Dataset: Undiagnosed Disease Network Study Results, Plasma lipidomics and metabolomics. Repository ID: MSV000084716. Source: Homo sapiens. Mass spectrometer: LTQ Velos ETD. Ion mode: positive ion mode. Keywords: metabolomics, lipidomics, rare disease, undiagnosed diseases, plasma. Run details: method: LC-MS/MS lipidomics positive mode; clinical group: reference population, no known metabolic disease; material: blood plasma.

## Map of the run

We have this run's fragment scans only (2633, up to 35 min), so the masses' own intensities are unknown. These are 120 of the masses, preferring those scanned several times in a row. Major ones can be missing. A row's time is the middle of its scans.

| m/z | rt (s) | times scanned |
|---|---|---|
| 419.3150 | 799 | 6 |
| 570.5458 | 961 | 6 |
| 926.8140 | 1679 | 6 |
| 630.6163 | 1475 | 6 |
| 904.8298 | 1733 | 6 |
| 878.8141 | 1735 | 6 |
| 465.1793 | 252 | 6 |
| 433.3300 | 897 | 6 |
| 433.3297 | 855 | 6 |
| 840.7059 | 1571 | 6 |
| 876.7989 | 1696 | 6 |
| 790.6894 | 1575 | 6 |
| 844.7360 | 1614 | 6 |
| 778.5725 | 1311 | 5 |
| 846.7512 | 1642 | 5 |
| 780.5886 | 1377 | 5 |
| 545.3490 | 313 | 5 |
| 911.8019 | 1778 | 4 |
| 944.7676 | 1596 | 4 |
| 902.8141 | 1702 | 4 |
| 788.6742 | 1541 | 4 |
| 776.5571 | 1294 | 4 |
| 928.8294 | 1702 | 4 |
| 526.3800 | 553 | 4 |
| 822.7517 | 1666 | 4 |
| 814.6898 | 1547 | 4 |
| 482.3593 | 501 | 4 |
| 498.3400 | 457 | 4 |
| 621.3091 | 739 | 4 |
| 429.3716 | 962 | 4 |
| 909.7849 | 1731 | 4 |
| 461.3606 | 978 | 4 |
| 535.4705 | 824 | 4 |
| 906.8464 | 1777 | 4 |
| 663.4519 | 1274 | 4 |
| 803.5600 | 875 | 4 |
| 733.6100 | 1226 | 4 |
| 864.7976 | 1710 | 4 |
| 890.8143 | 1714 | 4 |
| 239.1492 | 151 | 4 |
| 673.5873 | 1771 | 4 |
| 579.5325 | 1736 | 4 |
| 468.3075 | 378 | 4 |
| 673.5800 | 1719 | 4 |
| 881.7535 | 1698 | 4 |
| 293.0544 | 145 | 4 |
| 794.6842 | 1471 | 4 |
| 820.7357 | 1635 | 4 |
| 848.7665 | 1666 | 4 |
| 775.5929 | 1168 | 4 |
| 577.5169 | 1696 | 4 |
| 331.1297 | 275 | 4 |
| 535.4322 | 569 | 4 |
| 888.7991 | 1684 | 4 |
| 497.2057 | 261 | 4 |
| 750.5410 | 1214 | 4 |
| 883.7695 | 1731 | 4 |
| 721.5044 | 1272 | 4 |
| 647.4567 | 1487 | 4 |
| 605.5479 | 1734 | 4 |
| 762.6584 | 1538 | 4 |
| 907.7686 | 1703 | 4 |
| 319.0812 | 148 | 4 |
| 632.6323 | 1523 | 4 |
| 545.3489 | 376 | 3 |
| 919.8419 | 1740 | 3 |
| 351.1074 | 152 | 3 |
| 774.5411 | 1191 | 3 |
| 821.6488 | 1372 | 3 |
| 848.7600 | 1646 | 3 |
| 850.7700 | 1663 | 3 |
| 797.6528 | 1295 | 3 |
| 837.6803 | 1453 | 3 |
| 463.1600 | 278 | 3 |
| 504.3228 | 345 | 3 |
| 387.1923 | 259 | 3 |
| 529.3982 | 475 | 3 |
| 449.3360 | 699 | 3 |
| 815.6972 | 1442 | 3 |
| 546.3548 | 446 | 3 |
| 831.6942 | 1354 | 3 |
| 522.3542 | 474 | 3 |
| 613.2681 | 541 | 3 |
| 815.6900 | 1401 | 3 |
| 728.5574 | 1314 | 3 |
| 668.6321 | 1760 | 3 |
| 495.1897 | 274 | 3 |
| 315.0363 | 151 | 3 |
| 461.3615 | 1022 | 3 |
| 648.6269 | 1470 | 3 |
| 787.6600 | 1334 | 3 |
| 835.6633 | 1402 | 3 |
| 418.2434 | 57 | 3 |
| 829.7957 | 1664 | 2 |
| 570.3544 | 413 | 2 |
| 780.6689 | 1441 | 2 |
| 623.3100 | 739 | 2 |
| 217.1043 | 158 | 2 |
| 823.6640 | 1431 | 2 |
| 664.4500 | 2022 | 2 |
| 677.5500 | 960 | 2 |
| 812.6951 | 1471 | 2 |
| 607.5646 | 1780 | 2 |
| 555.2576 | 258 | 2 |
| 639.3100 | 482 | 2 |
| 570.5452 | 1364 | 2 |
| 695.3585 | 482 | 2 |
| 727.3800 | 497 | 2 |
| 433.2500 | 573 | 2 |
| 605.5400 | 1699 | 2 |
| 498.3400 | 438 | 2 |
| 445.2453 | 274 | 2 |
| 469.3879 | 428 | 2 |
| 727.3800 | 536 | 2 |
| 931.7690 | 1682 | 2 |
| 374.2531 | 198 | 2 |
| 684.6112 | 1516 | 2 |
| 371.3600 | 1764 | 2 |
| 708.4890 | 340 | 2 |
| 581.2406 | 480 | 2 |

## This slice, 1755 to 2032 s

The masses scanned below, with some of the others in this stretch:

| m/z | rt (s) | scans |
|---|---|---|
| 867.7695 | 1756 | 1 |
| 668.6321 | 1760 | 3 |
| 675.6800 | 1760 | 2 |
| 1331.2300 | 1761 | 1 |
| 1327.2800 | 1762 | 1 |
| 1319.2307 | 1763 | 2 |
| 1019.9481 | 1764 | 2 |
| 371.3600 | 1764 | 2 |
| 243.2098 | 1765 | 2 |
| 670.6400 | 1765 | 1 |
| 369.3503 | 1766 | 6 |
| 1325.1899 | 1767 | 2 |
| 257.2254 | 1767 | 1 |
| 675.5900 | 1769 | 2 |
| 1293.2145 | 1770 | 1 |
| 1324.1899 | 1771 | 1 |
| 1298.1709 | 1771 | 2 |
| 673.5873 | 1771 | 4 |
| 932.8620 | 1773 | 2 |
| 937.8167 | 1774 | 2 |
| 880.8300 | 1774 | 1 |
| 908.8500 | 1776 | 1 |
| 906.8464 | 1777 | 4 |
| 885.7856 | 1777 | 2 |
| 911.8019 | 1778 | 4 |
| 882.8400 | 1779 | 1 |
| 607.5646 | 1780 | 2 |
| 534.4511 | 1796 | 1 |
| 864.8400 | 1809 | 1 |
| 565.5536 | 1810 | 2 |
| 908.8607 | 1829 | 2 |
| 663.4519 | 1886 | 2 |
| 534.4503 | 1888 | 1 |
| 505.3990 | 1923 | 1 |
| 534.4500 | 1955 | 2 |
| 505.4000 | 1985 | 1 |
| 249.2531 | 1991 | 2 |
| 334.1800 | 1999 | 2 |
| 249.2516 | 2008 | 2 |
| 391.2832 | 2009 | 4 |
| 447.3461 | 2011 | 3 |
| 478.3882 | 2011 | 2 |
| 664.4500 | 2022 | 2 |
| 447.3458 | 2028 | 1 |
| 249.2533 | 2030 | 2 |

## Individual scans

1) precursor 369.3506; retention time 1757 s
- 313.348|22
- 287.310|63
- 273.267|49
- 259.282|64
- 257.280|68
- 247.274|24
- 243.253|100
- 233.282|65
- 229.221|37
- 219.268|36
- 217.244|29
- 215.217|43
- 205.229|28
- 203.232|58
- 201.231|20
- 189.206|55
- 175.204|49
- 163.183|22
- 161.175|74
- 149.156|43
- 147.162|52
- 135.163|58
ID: The ion is C27H45+. A better scan would help confirm this. Much of the strong signal is not assigned to this ion.

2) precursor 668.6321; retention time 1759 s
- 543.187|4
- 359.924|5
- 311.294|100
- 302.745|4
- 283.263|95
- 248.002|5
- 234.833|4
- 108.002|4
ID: Tentatively the lipid CE 18:1 (C45H78O2, [M+NH4]+). A better scan would help confirm this. Estimated probability 0.54.
Peak assignments: 283.263 = C18H35O2+ | 311.294 = C20H39O2+

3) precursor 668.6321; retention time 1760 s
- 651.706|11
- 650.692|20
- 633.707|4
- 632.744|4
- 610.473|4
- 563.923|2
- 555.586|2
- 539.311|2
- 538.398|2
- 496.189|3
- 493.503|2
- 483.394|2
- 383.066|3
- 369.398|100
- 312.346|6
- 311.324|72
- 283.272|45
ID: Tentative composition C45H82NO2+.

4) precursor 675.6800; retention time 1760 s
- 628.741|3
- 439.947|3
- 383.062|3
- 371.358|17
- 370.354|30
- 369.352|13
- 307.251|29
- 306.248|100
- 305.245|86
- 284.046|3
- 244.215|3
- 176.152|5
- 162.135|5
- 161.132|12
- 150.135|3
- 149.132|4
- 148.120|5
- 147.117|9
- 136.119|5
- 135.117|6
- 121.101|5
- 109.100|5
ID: Low-mass fragments fit 161.132 C12H17+, 147.117 C11H15+, 135.117 C10H15+, 121.101 C9H13+.

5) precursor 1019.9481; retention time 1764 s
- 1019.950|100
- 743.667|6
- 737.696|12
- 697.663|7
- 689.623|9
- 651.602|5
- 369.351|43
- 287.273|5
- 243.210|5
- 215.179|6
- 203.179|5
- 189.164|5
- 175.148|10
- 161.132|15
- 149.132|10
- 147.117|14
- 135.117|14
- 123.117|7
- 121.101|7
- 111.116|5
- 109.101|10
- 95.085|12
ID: Likely formula C72H122O2 ([M+H]+, ion C72H123O2+). A better scan would help confirm this. Estimated probability 0.71.
Peak assignments: 95.085 = C7H11+ | 109.101 = C8H13+ | 111.116 = C8H15+ | 121.101 = C9H13+ | 123.117 = C9H15+ | 135.117 = C10H15+ | 147.117 = C11H15+ | 149.132 = C11H17+ | 161.132 = C12H17+ | 175.148 = C13H19+ | 189.164 = C14H21+ | 203.179 = C15H23+ | 215.179 = C16H23+ | 243.210 = C18H27+ | 287.273 = C21H35+ | 369.351 = C27H45+ | 689.623 = C48H81O2+ | 697.663 = C51H85+ | 737.696 = C54H89+ | 743.667 = C52H87O2+ | 1019.950 = C72H123O2+ precursor
Candidates for C72H122O2 [M+H]+, with the chance of each: CC(C)CCCC(C)C1CCC2C3CC=C4CC(CCCCCCCCC=CCCCCCCCC(=O)OC5CCC6(C)C(=CCC7C6CCC6(C)C(C(C)CCCC(C)C)CCC76)C5)CCC4(C)C3CCC12C: 0.25 | other: 0.75

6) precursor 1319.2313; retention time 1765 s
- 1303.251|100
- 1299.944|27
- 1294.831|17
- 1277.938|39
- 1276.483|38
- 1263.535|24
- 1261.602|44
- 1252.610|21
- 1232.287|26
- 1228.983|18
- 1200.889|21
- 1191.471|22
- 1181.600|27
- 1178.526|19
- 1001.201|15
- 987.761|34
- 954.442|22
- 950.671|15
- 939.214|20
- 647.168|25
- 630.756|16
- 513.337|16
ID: The ion is C90H160NO4+. This ion alone may not settle the call. Much of the strong signal is not assigned to this ion.

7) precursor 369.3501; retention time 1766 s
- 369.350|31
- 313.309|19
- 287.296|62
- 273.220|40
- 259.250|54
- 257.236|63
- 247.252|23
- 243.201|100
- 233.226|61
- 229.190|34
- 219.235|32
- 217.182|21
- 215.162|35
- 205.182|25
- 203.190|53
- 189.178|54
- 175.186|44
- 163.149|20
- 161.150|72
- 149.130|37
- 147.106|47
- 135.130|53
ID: Tentative composition C27H45+. A better scan would help confirm this. Much of the strong signal is not assigned to this ion.

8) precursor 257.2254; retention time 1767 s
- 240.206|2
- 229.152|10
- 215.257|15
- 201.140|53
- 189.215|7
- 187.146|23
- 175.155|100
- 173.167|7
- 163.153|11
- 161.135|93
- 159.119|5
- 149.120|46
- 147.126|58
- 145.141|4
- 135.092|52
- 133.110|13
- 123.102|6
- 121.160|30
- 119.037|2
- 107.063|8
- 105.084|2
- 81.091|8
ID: The ion is C19H29+. A better scan would help confirm this. Much of the strong signal is not assigned to this ion.

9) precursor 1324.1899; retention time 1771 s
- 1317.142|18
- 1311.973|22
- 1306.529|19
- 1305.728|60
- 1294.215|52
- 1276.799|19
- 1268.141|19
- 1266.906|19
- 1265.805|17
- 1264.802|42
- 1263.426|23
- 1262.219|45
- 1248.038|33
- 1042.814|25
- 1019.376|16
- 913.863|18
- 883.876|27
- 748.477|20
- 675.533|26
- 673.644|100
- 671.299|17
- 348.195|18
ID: Tentative composition C90H156NaO4+. This ion alone may not settle the call.

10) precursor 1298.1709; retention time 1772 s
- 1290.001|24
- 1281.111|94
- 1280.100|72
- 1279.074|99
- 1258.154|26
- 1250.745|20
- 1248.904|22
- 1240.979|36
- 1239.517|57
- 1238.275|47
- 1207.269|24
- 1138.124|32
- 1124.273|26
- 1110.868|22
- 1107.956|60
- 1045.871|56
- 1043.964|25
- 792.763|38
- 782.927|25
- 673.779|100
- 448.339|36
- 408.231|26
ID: The ion is C90H153O4+. This ion alone may not settle the call.

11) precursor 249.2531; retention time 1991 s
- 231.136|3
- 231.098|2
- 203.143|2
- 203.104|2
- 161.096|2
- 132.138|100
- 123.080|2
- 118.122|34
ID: Low-mass fragments fit 132.138 C7H18NO+, 118.122 C6H16NO+.

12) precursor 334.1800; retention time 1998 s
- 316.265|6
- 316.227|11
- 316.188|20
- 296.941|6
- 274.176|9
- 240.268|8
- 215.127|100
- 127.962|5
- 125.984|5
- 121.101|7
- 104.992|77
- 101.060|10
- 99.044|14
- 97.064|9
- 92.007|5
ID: Low-mass fragments fit 121.101 C9H13+, 101.060 C5H9O2+, 99.044 C5H7O2+.

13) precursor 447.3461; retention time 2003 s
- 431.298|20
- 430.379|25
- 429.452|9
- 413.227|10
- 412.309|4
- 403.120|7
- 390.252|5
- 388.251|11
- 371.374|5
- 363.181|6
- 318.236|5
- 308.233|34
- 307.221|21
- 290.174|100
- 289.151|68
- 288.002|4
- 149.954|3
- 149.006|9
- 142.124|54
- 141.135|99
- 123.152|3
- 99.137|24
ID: Tentative composition C28H47O4+. A better scan would help confirm this. Much of the strong signal is not assigned to this ion.

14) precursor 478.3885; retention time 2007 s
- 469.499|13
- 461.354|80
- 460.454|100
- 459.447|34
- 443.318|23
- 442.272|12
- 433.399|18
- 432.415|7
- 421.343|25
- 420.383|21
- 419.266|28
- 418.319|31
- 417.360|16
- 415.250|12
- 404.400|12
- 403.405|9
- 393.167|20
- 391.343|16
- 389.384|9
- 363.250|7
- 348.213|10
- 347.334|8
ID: Tentative composition C29H52NO4+. A better scan would help confirm this.

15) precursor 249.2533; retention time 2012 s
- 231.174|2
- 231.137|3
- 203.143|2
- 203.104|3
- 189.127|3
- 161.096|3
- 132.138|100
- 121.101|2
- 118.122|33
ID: Low-mass fragments fit 132.138 C7H18NO+, 118.122 C6H16NO+.

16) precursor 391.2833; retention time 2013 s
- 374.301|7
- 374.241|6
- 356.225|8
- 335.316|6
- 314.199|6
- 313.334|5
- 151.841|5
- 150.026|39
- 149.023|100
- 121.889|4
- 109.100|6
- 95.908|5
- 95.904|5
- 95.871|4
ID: Tentatively Dioctyl Phthalate, CCCCCCCCOC(=O)c1ccccc1C(=O)OCCCCCCCC or a related isomer (C24H38O4, [M+H]+). Estimated probability 0.56. Class: Benzene and substituted derivatives.
Peak assignments: 109.100 = C8H13+ | 149.023 = C8H5O3+
Candidates for C24H38O4 [M+H]+, with the chance of each: Dioctyl Phthalate, CCCCCCCCOC(=O)c1ccccc1C(=O)OCCCCCCCC: 0.06 | Diisooctyl phthalate, CC(C)CCCCCOC(=O)c1ccccc1C(=O)OCCCCCC(C)C: 0.06 | Di-n-2-propylpentylphthalate, CCCC(CCC)COC(=O)c1ccccc1C(=O)OCC(CCC)CCC: 0.05 | other: 0.83

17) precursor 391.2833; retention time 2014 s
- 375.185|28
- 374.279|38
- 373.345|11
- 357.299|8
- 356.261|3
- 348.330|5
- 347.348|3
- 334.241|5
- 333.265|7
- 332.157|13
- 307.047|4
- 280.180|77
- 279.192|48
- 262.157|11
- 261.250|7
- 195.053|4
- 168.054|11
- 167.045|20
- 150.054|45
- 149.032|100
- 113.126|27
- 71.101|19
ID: Tentative composition C24H39O4+. A better scan would help confirm this. Much of the strong signal is not assigned to this ion.

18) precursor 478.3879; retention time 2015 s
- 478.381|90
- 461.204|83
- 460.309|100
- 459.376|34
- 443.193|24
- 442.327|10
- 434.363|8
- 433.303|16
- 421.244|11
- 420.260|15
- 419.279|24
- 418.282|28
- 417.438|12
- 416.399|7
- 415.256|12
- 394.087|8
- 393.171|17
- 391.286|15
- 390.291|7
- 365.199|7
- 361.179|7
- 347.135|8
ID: Tentative composition C29H52NO4+. A better scan would help confirm this. Much of the strong signal is not assigned to this ion.

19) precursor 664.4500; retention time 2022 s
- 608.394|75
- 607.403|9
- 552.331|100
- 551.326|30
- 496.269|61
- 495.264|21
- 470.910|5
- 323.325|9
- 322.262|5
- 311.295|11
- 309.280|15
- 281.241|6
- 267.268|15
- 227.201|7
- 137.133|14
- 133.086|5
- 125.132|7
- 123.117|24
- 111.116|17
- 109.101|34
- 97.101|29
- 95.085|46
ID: Low-mass fragments fit 137.133 C10H17+, 133.086 C6H13O3+, 125.132 C9H17+, 123.117 C9H15+, 111.116 C8H15+, 109.101 C8H13+, 97.101 C7H13+, 95.085 C7H11+.

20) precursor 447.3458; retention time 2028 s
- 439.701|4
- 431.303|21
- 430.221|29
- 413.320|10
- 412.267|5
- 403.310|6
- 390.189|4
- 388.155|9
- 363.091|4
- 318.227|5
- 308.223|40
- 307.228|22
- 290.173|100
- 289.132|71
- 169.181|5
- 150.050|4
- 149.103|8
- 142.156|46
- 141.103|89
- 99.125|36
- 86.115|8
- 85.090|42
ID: Tentative composition C28H47O4+. A better scan would help confirm this. Much of the strong signal is not assigned to this ion.

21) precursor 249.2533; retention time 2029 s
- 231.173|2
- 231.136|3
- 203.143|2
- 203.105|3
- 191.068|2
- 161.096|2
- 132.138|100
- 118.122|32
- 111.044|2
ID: Low-mass fragments fit 132.138 C7H18NO+, 118.122 C6H16NO+.

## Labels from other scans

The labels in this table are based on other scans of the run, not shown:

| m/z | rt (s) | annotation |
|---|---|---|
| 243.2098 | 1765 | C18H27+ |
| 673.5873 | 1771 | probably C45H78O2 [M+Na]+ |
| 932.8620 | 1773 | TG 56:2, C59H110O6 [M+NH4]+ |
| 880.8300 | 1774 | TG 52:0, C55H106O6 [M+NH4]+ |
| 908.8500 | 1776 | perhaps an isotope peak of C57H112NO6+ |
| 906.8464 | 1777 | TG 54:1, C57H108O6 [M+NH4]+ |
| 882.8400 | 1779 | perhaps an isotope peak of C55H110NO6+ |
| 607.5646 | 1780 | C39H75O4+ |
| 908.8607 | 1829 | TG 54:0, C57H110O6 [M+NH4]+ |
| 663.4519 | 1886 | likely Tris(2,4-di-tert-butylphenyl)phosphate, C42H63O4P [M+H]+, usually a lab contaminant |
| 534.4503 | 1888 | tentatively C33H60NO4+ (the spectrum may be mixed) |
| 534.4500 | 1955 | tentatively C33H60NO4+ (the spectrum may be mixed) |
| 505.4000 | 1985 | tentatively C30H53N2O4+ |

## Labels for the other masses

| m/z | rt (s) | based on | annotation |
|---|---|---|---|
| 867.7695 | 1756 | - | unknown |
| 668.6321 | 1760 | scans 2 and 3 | tentatively CE 18:1, C45H78O2 [M+NH4]+ |
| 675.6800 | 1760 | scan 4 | unknown |
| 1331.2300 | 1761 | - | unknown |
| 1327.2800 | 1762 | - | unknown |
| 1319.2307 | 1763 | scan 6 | probably C90H160NO4+ (the spectrum may be mixed) |
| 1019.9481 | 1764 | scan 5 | probably C72H122O2 [M+H]+ |
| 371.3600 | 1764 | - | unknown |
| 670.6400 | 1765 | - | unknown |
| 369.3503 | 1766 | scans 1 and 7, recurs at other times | probably C27H45+ (the spectrum may be mixed) (perhaps background, or a peak's tail) |
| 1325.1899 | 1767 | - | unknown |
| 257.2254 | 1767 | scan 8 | probably C19H29+ (the spectrum may be mixed) |
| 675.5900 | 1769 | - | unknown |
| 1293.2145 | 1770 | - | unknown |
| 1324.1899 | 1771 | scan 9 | tentatively C90H156NaO4+ |
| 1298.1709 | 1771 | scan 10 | probably C90H153O4+ |
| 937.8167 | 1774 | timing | probably [M+Na]+ of the molecule that gives 932.8620 (TG 56:2) |
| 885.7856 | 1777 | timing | probably [M+Na]+ of the molecule that gives 880.8300 (TG 52:0) |
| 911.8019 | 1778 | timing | probably [M+Na]+ of the molecule that gives 906.8464 (TG 54:1) |
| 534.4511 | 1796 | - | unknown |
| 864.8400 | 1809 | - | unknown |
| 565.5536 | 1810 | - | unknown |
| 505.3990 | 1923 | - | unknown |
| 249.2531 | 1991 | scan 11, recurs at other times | unknown (perhaps background, or a peak's tail) |
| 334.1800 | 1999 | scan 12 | unknown |
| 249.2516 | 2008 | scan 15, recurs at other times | unknown (perhaps background, or a peak's tail) |
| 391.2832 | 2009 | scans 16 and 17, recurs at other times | tentatively Dioctyl Phthalate or an isomer, C24H38O4 [M+H]+, usually a lab contaminant (perhaps background, or a peak's tail) |
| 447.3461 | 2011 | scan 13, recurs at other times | tentatively C28H47O4+ (the spectrum may be mixed) (perhaps background, or a peak's tail) |
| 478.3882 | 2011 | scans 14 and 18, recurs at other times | tentatively C29H52NO4+ (perhaps background, or a peak's tail) |
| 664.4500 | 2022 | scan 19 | unknown |
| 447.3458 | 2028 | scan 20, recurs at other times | tentatively C28H47O4+ (the spectrum may be mixed) (perhaps background, or a peak's tail) |
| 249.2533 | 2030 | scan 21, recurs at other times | unknown (perhaps background, or a peak's tail) |

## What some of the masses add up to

- At 1773 s, 2 masses probably come from one molecule, TG 56:2 (C59H110O6): 932.8620 [M+NH4]+ and 937.8167 [M+Na]+.
- At 1774 s, 2 masses probably come from one molecule, TG 52:0 (C55H106O6): 880.8300 [M+NH4]+ and 885.7856 [M+Na]+.
- At 1777 s, 2 masses probably come from one molecule, TG 54:1 (C57H108O6): 906.8464 [M+NH4]+ and 911.8019 [M+Na]+.